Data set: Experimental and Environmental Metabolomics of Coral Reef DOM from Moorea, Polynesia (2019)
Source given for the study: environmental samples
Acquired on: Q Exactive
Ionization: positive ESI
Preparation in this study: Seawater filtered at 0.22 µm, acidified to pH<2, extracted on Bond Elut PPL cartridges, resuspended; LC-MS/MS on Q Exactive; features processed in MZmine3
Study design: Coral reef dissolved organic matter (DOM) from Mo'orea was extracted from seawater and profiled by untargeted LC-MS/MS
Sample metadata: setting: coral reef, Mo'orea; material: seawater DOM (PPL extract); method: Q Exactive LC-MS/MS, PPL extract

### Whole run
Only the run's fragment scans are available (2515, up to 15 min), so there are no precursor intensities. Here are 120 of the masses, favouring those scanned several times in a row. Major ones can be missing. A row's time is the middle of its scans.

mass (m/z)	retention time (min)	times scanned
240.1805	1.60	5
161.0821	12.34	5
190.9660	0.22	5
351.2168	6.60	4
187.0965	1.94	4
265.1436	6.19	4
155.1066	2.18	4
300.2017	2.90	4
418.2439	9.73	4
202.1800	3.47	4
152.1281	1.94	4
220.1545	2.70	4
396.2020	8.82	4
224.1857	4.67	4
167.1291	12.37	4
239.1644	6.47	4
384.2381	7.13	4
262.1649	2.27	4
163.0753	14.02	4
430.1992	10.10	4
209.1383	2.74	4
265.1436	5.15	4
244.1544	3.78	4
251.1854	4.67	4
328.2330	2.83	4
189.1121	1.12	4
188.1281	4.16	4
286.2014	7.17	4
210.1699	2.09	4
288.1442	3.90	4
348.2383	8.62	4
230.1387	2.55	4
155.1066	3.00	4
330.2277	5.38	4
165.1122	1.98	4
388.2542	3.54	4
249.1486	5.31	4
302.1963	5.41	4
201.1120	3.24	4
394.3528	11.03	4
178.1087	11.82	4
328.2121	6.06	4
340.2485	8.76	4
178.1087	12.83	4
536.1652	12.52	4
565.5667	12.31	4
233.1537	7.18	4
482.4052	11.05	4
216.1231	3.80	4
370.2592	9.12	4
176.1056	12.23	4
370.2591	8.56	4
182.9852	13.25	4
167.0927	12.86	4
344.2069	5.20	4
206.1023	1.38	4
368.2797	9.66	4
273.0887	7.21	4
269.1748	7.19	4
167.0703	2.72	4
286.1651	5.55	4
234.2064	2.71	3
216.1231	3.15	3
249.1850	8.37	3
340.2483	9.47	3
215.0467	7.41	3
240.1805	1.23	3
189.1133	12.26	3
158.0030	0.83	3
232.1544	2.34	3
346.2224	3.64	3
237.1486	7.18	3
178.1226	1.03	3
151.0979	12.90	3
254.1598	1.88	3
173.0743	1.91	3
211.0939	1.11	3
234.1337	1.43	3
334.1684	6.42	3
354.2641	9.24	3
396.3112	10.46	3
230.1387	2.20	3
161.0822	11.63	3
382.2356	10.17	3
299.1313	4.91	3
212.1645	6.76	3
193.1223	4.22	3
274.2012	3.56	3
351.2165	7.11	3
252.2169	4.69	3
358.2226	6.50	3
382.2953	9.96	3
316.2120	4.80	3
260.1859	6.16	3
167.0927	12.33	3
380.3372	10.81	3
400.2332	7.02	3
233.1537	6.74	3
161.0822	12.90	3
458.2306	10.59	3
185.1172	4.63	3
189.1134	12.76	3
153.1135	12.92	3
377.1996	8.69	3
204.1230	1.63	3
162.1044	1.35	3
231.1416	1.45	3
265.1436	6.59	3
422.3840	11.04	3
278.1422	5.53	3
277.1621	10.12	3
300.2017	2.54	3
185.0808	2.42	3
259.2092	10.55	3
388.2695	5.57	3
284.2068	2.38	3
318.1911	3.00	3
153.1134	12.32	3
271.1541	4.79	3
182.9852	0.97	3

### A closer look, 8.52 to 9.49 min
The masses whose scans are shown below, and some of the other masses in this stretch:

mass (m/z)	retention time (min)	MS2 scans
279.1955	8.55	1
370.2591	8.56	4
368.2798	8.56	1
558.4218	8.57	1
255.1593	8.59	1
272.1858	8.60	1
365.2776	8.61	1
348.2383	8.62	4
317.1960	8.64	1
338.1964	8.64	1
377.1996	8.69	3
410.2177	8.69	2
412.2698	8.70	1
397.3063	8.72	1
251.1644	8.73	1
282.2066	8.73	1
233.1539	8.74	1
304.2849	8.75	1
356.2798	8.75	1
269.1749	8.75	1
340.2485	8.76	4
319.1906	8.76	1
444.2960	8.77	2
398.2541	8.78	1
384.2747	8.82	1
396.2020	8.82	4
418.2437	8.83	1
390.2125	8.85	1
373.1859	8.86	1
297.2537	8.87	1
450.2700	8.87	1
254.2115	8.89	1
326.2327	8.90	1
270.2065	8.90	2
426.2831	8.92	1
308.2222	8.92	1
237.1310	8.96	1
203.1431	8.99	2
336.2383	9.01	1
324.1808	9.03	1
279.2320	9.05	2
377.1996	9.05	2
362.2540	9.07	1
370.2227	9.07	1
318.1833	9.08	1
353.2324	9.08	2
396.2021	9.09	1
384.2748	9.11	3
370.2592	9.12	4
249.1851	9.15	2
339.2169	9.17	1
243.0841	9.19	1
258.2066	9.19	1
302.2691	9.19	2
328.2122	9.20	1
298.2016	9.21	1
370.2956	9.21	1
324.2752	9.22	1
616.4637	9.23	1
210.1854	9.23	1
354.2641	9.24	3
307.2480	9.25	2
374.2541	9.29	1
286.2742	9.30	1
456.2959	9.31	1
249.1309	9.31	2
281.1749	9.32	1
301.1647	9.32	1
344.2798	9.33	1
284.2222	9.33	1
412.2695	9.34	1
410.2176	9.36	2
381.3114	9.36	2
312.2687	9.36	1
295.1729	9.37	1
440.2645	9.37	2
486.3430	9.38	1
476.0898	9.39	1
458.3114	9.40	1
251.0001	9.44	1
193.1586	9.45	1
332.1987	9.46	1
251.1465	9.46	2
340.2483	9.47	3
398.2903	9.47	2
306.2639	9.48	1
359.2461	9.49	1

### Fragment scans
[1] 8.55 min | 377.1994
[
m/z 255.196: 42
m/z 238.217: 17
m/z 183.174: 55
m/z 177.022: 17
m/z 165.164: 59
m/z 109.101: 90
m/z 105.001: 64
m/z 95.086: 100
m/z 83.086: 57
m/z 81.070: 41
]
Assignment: By mass alone: 165.164 C12H21+, 109.101 C8H13+, 95.086 C7H11+, 83.086 C6H11+, 81.070 C6H9+. Tentative formulas, best first: C18H33O6S+ 0.46. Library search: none.

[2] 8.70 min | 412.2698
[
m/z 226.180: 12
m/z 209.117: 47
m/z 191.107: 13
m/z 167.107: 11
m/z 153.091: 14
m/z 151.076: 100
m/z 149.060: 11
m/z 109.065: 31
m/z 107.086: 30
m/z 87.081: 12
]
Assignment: Ion C22H38NO6+, likely [M+NH4]+ of C22H34O6; structure open. Estimated probability 0.97.
Fragment ions:
- 226.180 = C13H24NO2+ (loss of C9H14O4)
- 209.117 = C12H17O3+
- 191.107 = C12H15O2+
- 167.107 = C10H15O2+
- 153.091 = C9H13O2+
- 151.076 = C9H11O2+
- 149.060 = C9H9O2+
- 109.065 = C7H9O+
- 107.086 = C8H11+
- 87.081 = C5H11O+

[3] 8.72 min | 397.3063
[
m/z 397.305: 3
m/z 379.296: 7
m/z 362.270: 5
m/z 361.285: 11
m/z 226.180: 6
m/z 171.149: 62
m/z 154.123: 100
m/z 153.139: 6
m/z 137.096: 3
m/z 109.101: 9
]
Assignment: Ion C22H41N2O4+, likely [M+H]+ of C22H40N2O4; structure open. Estimated probability 0.85. Likely class: Fatty Acyls.
Candidates for C22H40N2O4 [M+H]+, with the chance of each:
- NC(=O)CC1(CNC(=O)CCCCCCCCCCCC(=O)O)CCCCC1 (in silico): 11%
- other: 89%
Fragment ions:
- 397.305 = C22H41N2O4+ (precursor)
- 379.296 = C22H39N2O3+ (loss of H2O)
- 362.270 = C22H36NO3+ (loss of H2O + NH3)
- 361.285 = C22H37N2O2+ (loss of 2 H2O)
- 226.180 = C13H24NO2+ (loss of C9H17NO2)
- 171.149 = C9H19N2O+
- 154.123 = C9H16NO+
- 153.139 = C9H17N2+
- 109.101 = C8H13+

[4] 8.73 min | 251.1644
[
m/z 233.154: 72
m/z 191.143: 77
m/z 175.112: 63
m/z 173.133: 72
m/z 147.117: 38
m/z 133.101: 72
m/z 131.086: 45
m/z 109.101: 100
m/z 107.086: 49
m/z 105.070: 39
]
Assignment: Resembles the [M+H-2H2O]+ spectrum of Dihydroartemisinin (CC1CCC2C(C)C(O)OC3OC4(C)CCC1C32OO4, m/z 249.1485); the precursor differs by +H2. Ion formula C15H23O3+. Most simply two more hydrogens (a reduced form), position undetermined. Treat the relationship as a lead only.
Fragment ions:
- 233.154 = C15H21O2+ (loss of H2O)
- 191.143 = C13H19O+ (loss of C2H4O2)
- 175.112 = C12H15O+ (loss of C3H8O2)
- 173.133 = C13H17+ (loss of C2H6O3)
- 147.117 = C11H15+ (loss of C4H8O3)
- 131.086 = C10H11+ (loss of C5H12O3)
- 109.101 = C8H13+ (loss of C7H10O3)
- 107.086 = C8H11+ (loss of C7H12O3)
- 105.070 = C8H9+ (loss of C7H14O3)

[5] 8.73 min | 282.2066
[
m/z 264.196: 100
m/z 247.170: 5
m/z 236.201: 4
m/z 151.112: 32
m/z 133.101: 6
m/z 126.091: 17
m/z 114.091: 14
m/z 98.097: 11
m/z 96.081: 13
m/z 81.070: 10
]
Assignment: Composition C16H28NO3+; not identified further. Estimated probability 1.00.
Fragment ions:
- 264.196 = C16H26NO2+ (loss of H2O)
- 247.170 = C16H23O2+ (loss of H2O + NH3)
- 236.201 = C15H26NO+ (loss of CH2O2)
- 151.112 = C10H15O+ (loss of C6H13NO2)
- 126.091 = C7H12NO+ (loss of C9H16O2)
- 114.091 = C6H12NO+ (loss of C10H16O2)
- 98.097 = C6H12N+ (loss of C10H16O3)
- 96.081 = C6H10N+ (loss of C10H18O3)
- 81.070 = C6H9+

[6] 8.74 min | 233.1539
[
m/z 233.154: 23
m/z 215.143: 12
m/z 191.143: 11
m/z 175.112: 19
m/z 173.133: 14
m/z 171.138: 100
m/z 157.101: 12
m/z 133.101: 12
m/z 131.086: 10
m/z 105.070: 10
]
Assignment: Composition C15H21O2+; not identified further.

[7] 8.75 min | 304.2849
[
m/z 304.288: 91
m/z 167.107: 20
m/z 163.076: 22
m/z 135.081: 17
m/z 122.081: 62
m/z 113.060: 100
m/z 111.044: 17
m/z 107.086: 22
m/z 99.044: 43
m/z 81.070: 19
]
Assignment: Tentative formulas, best first: C17H38NO3+ 0.62. Under C17H38NO3+: peaks explained: 122.081 C4H12NO3+, 113.060 C6H9O2+, 107.086 C8H11+, 99.044 C5H7O2+, 81.070 C6H9+. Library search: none.

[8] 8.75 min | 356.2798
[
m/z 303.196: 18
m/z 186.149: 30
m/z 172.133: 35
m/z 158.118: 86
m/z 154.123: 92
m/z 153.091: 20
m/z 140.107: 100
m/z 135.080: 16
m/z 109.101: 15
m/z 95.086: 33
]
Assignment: Composition C20H38NO4+; not identified further. Estimated probability 1.00.
Fragment ions:
- 186.149 = C10H20NO2+ (loss of C10H18O2)
- 172.133 = C9H18NO2+ (loss of C11H20O2)
- 158.118 = C8H16NO2+ (loss of C12H22O2)
- 154.123 = C9H16NO+
- 153.091 = C9H13O2+
- 140.107 = C8H14NO+
- 135.080 = C9H11O+
- 109.101 = C8H13+
- 95.086 = C7H11+

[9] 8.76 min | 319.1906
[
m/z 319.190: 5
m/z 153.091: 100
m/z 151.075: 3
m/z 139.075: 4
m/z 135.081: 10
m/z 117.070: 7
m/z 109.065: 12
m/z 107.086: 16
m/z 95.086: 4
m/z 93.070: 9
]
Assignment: Ion C19H27O4+, likely [M+H]+ of C19H26O4; structure open. Estimated probability 0.71.
Fragment ions:
- 319.190 = C19H27O4+ (precursor)
- 153.091 = C9H13O2+ (loss of C10H14O2)
- 135.081 = C9H11O+ (loss of C10H16O3)
- 117.070 = C9H9+
- 109.065 = C7H9O+
- 107.086 = C8H11+
- 93.070 = C7H9+

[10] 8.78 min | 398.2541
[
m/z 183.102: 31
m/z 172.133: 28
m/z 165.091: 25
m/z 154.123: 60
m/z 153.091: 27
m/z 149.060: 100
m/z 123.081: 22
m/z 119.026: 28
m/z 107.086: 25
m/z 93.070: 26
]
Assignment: Tentative composition C21H36NO6+. Estimated probability 0.59.
Fragment ions:
- 183.102 = C10H15O3+
- 172.133 = C9H18NO2+
- 165.091 = C10H13O2+
- 154.123 = C9H16NO+
- 153.091 = C9H13O2+
- 149.060 = C9H9O2+
- 107.086 = C8H11+
- 93.070 = C7H9+

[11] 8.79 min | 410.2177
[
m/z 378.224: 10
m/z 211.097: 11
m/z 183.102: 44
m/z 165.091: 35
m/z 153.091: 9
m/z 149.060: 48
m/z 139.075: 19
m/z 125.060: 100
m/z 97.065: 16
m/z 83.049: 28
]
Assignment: Ion C21H32NO7+, likely [M+NH4]+ of C21H28O7; structure open. Estimated probability 0.90.
Fragment ions:
- 211.097 = C11H15O4+ (loss of C10H17NO3)
- 183.102 = C10H15O3+
- 165.091 = C10H13O2+
- 153.091 = C9H13O2+
- 149.060 = C9H9O2+
- 139.075 = C8H11O2+
- 125.060 = C7H9O2+
- 97.065 = C6H9O+
- 83.049 = C5H7O+

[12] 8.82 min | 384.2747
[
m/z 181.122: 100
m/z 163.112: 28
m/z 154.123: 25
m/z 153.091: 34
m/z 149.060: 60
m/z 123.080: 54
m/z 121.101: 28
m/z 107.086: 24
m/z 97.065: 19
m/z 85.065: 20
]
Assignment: Tentative composition C21H38NO5+. Estimated probability 0.72.
Fragment ions:
- 181.122 = C11H17O2+
- 163.112 = C11H15O+
- 154.123 = C9H16NO+
- 153.091 = C9H13O2+
- 149.060 = C9H9O2+
- 107.086 = C8H11+
- 97.065 = C6H9O+
- 85.065 = C5H9O+

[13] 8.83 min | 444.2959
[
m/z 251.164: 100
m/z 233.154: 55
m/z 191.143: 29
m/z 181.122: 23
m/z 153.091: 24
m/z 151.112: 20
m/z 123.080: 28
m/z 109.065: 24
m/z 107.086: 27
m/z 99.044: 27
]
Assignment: Ion C23H42NO7+, likely [M+NH4]+ of C23H38O7; structure open. Estimated probability 0.85.
Fragment ions:
- 251.164 = C15H23O3+ (loss of C8H19NO4)
- 233.154 = C15H21O2+
- 191.143 = C13H19O+
- 181.122 = C11H17O2+
- 153.091 = C9H13O2+
- 151.112 = C10H15O+
- 109.065 = C7H9O+
- 107.086 = C8H11+
- 99.044 = C5H7O2+

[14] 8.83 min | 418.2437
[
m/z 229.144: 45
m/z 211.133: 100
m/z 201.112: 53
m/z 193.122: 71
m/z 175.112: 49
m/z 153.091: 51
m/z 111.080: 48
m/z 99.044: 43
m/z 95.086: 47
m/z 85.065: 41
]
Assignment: Composition C20H36NO8+; not identified further. Estimated probability 0.95.
Fragment ions:
- 229.144 = C12H21O4+ (loss of C8H15NO4)
- 211.133 = C12H19O3+
- 201.112 = C10H17O4+
- 193.122 = C12H17O2+
- 175.112 = C12H15O+
- 153.091 = C9H13O2+
- 111.080 = C7H11O+
- 99.044 = C5H7O2+
- 95.086 = C7H11+
- 85.065 = C5H9O+

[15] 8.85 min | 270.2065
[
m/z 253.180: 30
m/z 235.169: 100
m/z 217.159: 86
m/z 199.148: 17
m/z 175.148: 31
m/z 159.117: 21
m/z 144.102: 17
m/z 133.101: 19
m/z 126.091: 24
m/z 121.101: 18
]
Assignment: Composition C15H28NO3+; not identified further. Estimated probability 1.00.
Fragment ions:
- 253.180 = C15H25O3+ (loss of NH3)
- 235.169 = C15H23O2+ (loss of H2O + NH3)
- 217.159 = C15H21O+ (loss of 2 H2O + NH3)
- 199.148 = C15H19+
- 175.148 = C13H19+
- 159.117 = C12H15+

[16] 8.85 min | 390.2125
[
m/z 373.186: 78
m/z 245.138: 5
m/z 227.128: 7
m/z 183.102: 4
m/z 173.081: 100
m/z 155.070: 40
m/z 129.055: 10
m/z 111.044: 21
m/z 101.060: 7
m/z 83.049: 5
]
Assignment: Ion C18H32NO8+, likely [M+NH4]+ of C18H28O8; structure open. Estimated probability 1.00. Likely class: Carboxylic acids and derivatives.
Candidates for C18H28O8 [M+NH4]+, with the chance of each:
- O=C1CCCCC(=O)OCCOC(=O)CCCCC(=O)OCCCCO1 (in silico): 11%
- other: 89%
Fragment ions:
- 373.186 = C18H29O8+ (loss of NH3)
- 245.138 = C12H21O5+ (loss of C6H11NO3)
- 227.128 = C12H19O4+ (loss of C6H13NO4)
- 173.081 = C8H13O4+
- 155.070 = C8H11O3+
- 129.055 = C6H9O3+
- 111.044 = C6H7O2+
- 101.060 = C5H9O2+
- 83.049 = C5H7O+

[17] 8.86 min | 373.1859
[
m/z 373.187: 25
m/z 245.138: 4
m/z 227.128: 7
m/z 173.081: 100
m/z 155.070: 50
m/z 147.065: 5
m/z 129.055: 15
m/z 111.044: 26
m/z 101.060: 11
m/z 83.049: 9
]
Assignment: Comes out with scan 16, and the two masses fit one molecule, C18H28O8, as [M+NH4]+ there and [M+H]+ here. That would make the ion C18H29O8+.
Fragment ions:
- 373.187 = C18H29O8+ (precursor)
- 245.138 = C12H21O5+ (loss of C6H8O3)
- 227.128 = C12H19O4+ (loss of C6H10O4)
- 173.081 = C8H13O4+
- 155.070 = C8H11O3+
- 147.065 = C6H11O4+
- 129.055 = C6H9O3+
- 111.044 = C6H7O2+
- 101.060 = C5H9O2+
- 83.049 = C5H7O+

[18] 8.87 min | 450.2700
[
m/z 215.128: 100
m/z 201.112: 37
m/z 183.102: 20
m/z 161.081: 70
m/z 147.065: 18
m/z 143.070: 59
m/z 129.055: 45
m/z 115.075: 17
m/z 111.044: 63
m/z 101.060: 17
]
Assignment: Ion C21H40NO9+, likely [M+NH4]+ of C21H36O9; structure open. Estimated probability 0.98.
Fragment ions:
- 215.128 = C11H19O4+
- 201.112 = C10H17O4+
- 183.102 = C10H15O3+
- 161.081 = C7H13O4+
- 147.065 = C6H11O4+
- 143.070 = C7H11O3+
- 129.055 = C6H9O3+
- 115.075 = C6H11O2+
- 111.044 = C6H7O2+
- 101.060 = C5H9O2+

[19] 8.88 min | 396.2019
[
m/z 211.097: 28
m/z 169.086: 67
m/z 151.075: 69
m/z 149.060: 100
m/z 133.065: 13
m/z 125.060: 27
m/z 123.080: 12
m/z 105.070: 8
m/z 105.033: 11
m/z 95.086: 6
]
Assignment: Ion C20H30NO7+, likely [M+NH4]+ of C20H26O7; structure open. Estimated probability 0.99.
Fragment ions:
- 211.097 = C11H15O4+ (loss of C9H15NO3)
- 169.086 = C9H13O3+
- 151.075 = C9H11O2+
- 149.060 = C9H9O2+
- 133.065 = C9H9O+
- 125.060 = C7H9O2+
- 105.070 = C8H9+
- 105.033 = C7H5O+
- 95.086 = C7H11+

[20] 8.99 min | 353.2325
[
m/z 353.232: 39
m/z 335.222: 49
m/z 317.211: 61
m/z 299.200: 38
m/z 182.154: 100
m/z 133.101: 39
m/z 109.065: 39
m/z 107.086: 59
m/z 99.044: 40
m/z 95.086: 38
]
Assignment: Composition C20H33O5+; not identified further. Estimated probability 0.99.
Fragment ions:
- 353.232 = C20H33O5+ (precursor)
- 335.222 = C20H31O4+ (loss of H2O)
- 317.211 = C20H29O3+ (loss of 2 H2O)
- 299.200 = C20H27O2+ (loss of 3 H2O)
- 109.065 = C7H9O+
- 107.086 = C8H11+
- 99.044 = C5H7O2+
- 95.086 = C7H11+

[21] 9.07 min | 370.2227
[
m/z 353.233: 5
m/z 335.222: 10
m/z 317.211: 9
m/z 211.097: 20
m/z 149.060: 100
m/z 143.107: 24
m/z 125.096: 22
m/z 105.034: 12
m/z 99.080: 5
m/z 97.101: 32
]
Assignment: Tentative composition C19H32NO6+. Estimated probability 0.72.
Fragment ions:
- 211.097 = C11H15O4+ (loss of C8H17NO2)
- 149.060 = C9H9O2+
- 143.107 = C8H15O2+
- 125.096 = C8H13O+
- 105.034 = C7H5O+
- 99.080 = C6H11O+
- 97.101 = C7H13+

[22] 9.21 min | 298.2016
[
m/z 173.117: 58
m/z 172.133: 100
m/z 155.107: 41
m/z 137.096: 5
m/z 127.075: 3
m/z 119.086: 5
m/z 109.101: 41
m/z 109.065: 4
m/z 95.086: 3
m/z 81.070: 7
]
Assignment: Composition C16H28NO4+; not identified further. Estimated probability 0.99.
Fragment ions:
- 173.117 = C9H17O3+ (loss of C7H11NO)
- 172.133 = C9H18NO2+ (loss of C7H10O2)
- 155.107 = C9H15O2+ (loss of C7H13NO2)
- 137.096 = C9H13O+ (loss of C7H15NO3)
- 119.086 = C9H11+ (loss of C7H17NO4)
- 109.101 = C8H13+ (loss of C8H15NO4)
- 81.070 = C6H9+

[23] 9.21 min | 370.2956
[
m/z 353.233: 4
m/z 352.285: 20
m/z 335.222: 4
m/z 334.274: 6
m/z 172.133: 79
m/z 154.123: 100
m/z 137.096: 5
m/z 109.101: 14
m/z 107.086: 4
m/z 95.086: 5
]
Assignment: Level 3: related to the [M+H]+ ion of 3-hydroxylauroyl GABA, CCCCCCCCCC(O)CC(=O)NCCCC(=O)O, with +C5H8 (+68.0626 Da). So [M+H]+ of C21H39NO4. The scaffold is a hypothesis.
Fragment ions:
- 352.285 = C21H38NO3+ (loss of H2O)
- 334.274 = C21H36NO2+ (loss of 2 H2O)
- 172.133 = C9H18NO2+ (loss of C12H22O2)
- 154.123 = C9H16NO+
- 137.096 = C9H13O+
- 107.086 = C8H11+
- 95.086 = C7H11+

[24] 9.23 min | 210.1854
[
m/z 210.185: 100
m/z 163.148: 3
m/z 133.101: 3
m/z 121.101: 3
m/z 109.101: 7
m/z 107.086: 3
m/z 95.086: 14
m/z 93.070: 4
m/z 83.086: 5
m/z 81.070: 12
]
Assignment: Composition C13H24NO+; not identified further. Estimated probability 1.00.
Fragment ions:
- 210.185 = C13H24NO+ (precursor)
- 163.148 = C12H19+ (loss of CH5NO)
- 109.101 = C8H13+ (loss of C5H11NO)
- 107.086 = C8H11+ (loss of C5H13NO)
- 95.086 = C7H11+ (loss of C6H13NO)
- 93.070 = C7H9+ (loss of C6H15NO)
- 83.086 = C6H11+ (loss of C7H13NO)
- 81.070 = C6H9+ (loss of C7H15NO)

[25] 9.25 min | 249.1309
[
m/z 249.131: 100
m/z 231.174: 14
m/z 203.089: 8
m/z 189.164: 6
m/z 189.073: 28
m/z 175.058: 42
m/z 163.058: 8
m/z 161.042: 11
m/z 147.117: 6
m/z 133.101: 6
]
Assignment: Composition C15H21OS+; not identified further. Estimated probability 0.91.
Fragment ions:
- 249.131 = C15H21OS+ (precursor)
- 203.089 = C13H15S+ (loss of C2H6O)
- 189.164 = C14H21+ (loss of COS)
- 189.073 = C12H13S+ (loss of C3H8O)
- 175.058 = C11H11S+ (loss of C4H10O)
- 163.058 = C10H11S+ (loss of C5H10O)
- 161.042 = C10H9S+ (loss of C5H12O)
- 147.117 = C11H15+ (loss of C4H6OS)

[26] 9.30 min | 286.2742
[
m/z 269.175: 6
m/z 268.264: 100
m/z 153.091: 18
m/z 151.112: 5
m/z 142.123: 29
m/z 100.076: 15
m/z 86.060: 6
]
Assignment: Ion C17H36NO2+, likely [M+H]+ of C17H35NO2; structure open. Estimated probability 0.85.
Fragment ions:
- 268.264 = C17H34NO+ (loss of H2O)
- 151.112 = C10H15O+
- 142.123 = C8H16NO+ (loss of C9H20O)
- 100.076 = C5H10NO+ (loss of C12H26O)
- 86.060 = C4H8NO+

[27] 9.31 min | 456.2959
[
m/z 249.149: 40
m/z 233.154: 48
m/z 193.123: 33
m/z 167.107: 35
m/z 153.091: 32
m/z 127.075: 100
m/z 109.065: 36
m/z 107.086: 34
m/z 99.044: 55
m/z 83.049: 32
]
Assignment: Composition C24H42NO7+; not identified further. Estimated probability 0.95.
Fragment ions:
- 249.149 = C15H21O3+
- 233.154 = C15H21O2+
- 193.123 = C12H17O2+
- 167.107 = C10H15O2+
- 153.091 = C9H13O2+
- 127.075 = C7H11O2+
- 109.065 = C7H9O+
- 107.086 = C8H11+
- 99.044 = C5H7O2+
- 83.049 = C5H7O+

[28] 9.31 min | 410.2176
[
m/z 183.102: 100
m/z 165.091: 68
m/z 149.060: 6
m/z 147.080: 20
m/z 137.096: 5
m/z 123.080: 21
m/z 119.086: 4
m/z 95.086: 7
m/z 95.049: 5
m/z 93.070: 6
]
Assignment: Ion C21H32NO7+, likely [M+NH4]+ of C21H28O7; structure open. Estimated probability 0.98.
Fragment ions:
- 183.102 = C10H15O3+
- 165.091 = C10H13O2+
- 149.060 = C9H9O2+
- 147.080 = C10H11O+
- 137.096 = C9H13O+
- 119.086 = C9H11+
- 95.086 = C7H11+
- 95.049 = C6H7O+
- 93.070 = C7H9+

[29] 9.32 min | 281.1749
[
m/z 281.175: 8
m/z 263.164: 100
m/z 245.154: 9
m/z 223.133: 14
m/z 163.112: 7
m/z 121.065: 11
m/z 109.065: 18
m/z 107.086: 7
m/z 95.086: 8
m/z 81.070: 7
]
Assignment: Ion C16H25O4+, likely [M+H]+ of C16H24O4; structure open. Estimated probability 0.87.
Fragment ions:
- 281.175 = C16H25O4+ (precursor)
- 263.164 = C16H23O3+ (loss of H2O)
- 245.154 = C16H21O2+ (loss of 2 H2O)
- 223.133 = C13H19O3+ (loss of C3H6O)
- 163.112 = C11H15O+ (loss of C5H10O3)
- 121.065 = C8H9O+ (loss of C8H16O3)
- 109.065 = C7H9O+ (loss of C9H16O3)
- 107.086 = C8H11+ (loss of C8H14O4)
- 95.086 = C7H11+ (loss of C9H14O4)
- 81.070 = C6H9+

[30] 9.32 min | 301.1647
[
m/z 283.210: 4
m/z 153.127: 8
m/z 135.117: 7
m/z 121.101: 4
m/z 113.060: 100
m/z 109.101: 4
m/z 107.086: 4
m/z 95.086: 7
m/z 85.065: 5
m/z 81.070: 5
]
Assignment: Composition C15H25O6+; not identified further. Another ion of the same compound would help confirm this. Estimated probability 0.98.
Fragment ions:
- 153.127 = C10H17O+ (loss of C5H8O5)
- 135.117 = C10H15+ (loss of C5H10O6)
- 113.060 = C6H9O2+ (loss of C9H16O4)
- 107.086 = C8H11+ (loss of C7H14O6)
- 95.086 = C7H11+
- 85.065 = C5H9O+
- 81.070 = C6H9+

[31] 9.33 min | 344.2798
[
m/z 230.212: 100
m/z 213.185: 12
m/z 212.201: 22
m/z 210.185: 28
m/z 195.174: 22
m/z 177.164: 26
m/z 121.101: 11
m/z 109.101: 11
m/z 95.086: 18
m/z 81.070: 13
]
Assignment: Composition C19H38NO4+; not identified further. Estimated probability 0.96.
Fragment ions:
- 230.212 = C13H28NO2+ (loss of C6H10O2)
- 213.185 = C13H25O2+ (loss of C6H13NO2)
- 212.201 = C13H26NO+ (loss of C6H12O3)
- 210.185 = C13H24NO+ (loss of C6H14O3)
- 195.174 = C13H23O+ (loss of C6H15NO3)
- 177.164 = C13H21+
- 109.101 = C8H13+
- 95.086 = C7H11+
- 81.070 = C6H9+

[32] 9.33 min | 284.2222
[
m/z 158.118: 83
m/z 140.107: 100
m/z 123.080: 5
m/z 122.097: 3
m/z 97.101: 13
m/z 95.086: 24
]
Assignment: Composition C16H30NO3+; not identified further. Estimated probability 1.00.
Fragment ions:
- 158.118 = C8H16NO2+ (loss of C8H14O)
- 140.107 = C8H14NO+ (loss of C8H16O2)
- 97.101 = C7H13+ (loss of C9H17NO3)
- 95.086 = C7H11+ (loss of C9H19NO3)

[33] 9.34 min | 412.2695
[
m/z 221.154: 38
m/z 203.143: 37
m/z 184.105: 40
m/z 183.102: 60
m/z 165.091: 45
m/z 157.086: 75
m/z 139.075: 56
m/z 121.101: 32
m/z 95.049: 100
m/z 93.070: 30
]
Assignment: Composition C22H38NO6+; not identified further. Estimated probability 0.99.
Fragment ions:
- 221.154 = C14H21O2+ (loss of C8H17NO4)
- 203.143 = C14H19O+
- 183.102 = C10H15O3+
- 165.091 = C10H13O2+
- 157.086 = C8H13O3+
- 139.075 = C8H11O2+
- 95.049 = C6H7O+
- 93.070 = C7H9+

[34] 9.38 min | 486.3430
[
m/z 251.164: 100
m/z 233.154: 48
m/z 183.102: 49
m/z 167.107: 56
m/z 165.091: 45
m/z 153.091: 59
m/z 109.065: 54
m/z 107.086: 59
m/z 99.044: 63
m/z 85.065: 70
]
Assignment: Composition C26H48NO7+; not identified further. Estimated probability 0.99.
Fragment ions:
- 251.164 = C15H23O3+
- 233.154 = C15H21O2+
- 183.102 = C10H15O3+
- 167.107 = C10H15O2+
- 165.091 = C10H13O2+
- 153.091 = C9H13O2+
- 109.065 = C7H9O+
- 107.086 = C8H11+
- 99.044 = C5H7O2+
- 85.065 = C5H9O+

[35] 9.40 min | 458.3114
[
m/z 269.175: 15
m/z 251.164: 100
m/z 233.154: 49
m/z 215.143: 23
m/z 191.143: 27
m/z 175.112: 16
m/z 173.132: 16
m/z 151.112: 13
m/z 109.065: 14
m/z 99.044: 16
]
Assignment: Composition C24H44NO7+; not identified further. Estimated probability 0.98. Likely class: Prenol lipids.
Fragment ions:
- 269.175 = C15H25O4+ (loss of C9H19NO3)
- 251.164 = C15H23O3+
- 233.154 = C15H21O2+
- 215.143 = C15H19O+
- 191.143 = C13H19O+
- 175.112 = C12H15O+
- 173.132 = C13H17+
- 151.112 = C10H15O+
- 109.065 = C7H9O+
- 99.044 = C5H7O2+

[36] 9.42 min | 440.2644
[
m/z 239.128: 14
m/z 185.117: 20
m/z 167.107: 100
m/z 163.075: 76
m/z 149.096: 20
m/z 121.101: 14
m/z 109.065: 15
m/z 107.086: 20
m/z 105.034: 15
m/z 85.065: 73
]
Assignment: Ion C23H38NO7+, likely [M+NH4]+ of C23H34O7; structure open. Estimated probability 0.96.
Fragment ions:
- 239.128 = C13H19O4+
- 185.117 = C10H17O3+
- 167.107 = C10H15O2+
- 163.075 = C10H11O2+
- 149.096 = C10H13O+
- 109.065 = C7H9O+
- 107.086 = C8H11+
- 105.034 = C7H5O+
- 85.065 = C5H9O+

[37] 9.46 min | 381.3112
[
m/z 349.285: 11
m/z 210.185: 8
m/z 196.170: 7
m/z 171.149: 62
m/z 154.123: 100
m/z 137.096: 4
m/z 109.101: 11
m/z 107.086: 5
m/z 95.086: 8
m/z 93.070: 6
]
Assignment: Tentative composition C22H41N2O3+. Estimated probability 0.78.
Fragment ions:
- 349.285 = C21H37N2O2+ (loss of CH4O)
- 210.185 = C13H24NO+ (loss of C9H17NO2)
- 196.170 = C12H22NO+ (loss of C10H19NO2)
- 171.149 = C9H19N2O+
- 154.123 = C9H16NO+
- 137.096 = C9H13O+
- 109.101 = C8H13+
- 107.086 = C8H11+
- 95.086 = C7H11+
- 93.070 = C7H9+

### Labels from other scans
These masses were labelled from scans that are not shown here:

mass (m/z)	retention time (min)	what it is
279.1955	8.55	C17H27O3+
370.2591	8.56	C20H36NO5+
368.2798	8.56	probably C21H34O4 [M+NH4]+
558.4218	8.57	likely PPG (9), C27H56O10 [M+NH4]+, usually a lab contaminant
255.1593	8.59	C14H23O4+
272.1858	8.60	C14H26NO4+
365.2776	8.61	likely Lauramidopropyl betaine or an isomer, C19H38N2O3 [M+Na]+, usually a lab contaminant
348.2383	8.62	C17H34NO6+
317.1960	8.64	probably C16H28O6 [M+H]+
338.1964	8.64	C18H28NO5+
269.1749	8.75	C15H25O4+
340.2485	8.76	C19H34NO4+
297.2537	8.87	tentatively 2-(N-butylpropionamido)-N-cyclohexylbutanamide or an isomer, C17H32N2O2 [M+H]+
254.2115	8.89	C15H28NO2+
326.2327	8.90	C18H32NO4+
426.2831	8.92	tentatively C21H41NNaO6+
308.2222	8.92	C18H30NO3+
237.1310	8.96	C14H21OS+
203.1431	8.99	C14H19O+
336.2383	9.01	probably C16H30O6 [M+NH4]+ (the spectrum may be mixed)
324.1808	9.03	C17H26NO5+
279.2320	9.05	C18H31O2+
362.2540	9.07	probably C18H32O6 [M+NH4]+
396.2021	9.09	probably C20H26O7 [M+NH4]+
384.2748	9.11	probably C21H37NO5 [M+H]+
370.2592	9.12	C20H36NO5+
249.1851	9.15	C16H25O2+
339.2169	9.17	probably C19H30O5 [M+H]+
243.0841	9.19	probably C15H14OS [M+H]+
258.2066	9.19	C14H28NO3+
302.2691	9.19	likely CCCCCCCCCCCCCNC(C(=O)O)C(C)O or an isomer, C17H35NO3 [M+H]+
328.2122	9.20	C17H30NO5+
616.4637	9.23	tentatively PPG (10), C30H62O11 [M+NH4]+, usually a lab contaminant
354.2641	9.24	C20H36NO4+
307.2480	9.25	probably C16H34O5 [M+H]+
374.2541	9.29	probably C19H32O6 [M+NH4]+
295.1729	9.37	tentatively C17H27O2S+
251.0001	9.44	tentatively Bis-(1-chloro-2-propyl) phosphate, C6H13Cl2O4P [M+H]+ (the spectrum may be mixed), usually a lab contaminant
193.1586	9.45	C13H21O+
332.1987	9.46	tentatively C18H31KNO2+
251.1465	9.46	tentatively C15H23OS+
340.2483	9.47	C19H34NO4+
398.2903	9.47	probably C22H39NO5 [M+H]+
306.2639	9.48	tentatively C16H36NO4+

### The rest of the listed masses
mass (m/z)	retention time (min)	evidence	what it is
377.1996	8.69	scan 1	unknown
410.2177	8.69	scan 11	probably C21H28O7 [M+NH4]+
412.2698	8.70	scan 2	probably C22H34O6 [M+NH4]+
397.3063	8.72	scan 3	probably C22H40N2O4 [M+H]+
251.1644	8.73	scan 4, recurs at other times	C15H23O3+ (perhaps background, or a peak's tail)
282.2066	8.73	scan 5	C16H28NO3+
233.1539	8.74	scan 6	probably C15H21O2+
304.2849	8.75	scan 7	unknown
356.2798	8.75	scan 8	C20H38NO4+
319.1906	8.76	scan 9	probably C19H26O4 [M+H]+
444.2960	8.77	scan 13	probably C23H38O7 [M+NH4]+
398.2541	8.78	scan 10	tentatively C21H36NO6+
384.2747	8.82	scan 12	tentatively C21H38NO5+
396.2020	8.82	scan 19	probably C20H26O7 [M+NH4]+
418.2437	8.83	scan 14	C20H36NO8+
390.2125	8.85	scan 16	probably C18H28O8 [M+NH4]+
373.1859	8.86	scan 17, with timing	probably [M+H]+ of the molecule that gives 390.2125 (C18H28O8)
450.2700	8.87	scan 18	probably C21H36O9 [M+NH4]+
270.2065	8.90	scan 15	C15H28NO3+
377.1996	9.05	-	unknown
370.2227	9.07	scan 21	tentatively C19H32NO6+
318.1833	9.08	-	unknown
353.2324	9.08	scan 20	C20H33O5+
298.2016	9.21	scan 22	C16H28NO4+
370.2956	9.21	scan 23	probably C21H39NO4 [M+H]+
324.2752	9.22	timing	probably [M+NH4]+ of the molecule that gives 307.2480 (C16H34O5)
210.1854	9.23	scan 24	C13H24NO+
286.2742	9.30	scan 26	probably C17H35NO2 [M+H]+
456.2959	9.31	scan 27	C24H42NO7+
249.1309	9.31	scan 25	C15H21OS+
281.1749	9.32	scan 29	probably C16H24O4 [M+H]+
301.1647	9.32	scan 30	probably C15H25O6+
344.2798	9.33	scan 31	C19H38NO4+
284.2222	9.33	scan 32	C16H30NO3+
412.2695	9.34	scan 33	C22H38NO6+
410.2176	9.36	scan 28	probably C21H28O7 [M+NH4]+
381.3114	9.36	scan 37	tentatively C22H41N2O3+
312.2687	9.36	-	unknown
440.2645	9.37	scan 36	probably C23H34O7 [M+NH4]+
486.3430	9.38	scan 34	C26H48NO7+
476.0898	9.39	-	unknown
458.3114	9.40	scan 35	C24H44NO7+
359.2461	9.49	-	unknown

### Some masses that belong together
- At 8.85 min, 2 masses probably come from one molecule, C18H28O8: 390.2125 [M+NH4]+ and 373.1859 [M+H]+.
- At 9.25 min, 2 masses probably come from one molecule, C16H34O5: 307.2480 [M+H]+ and 324.2752 [M+NH4]+.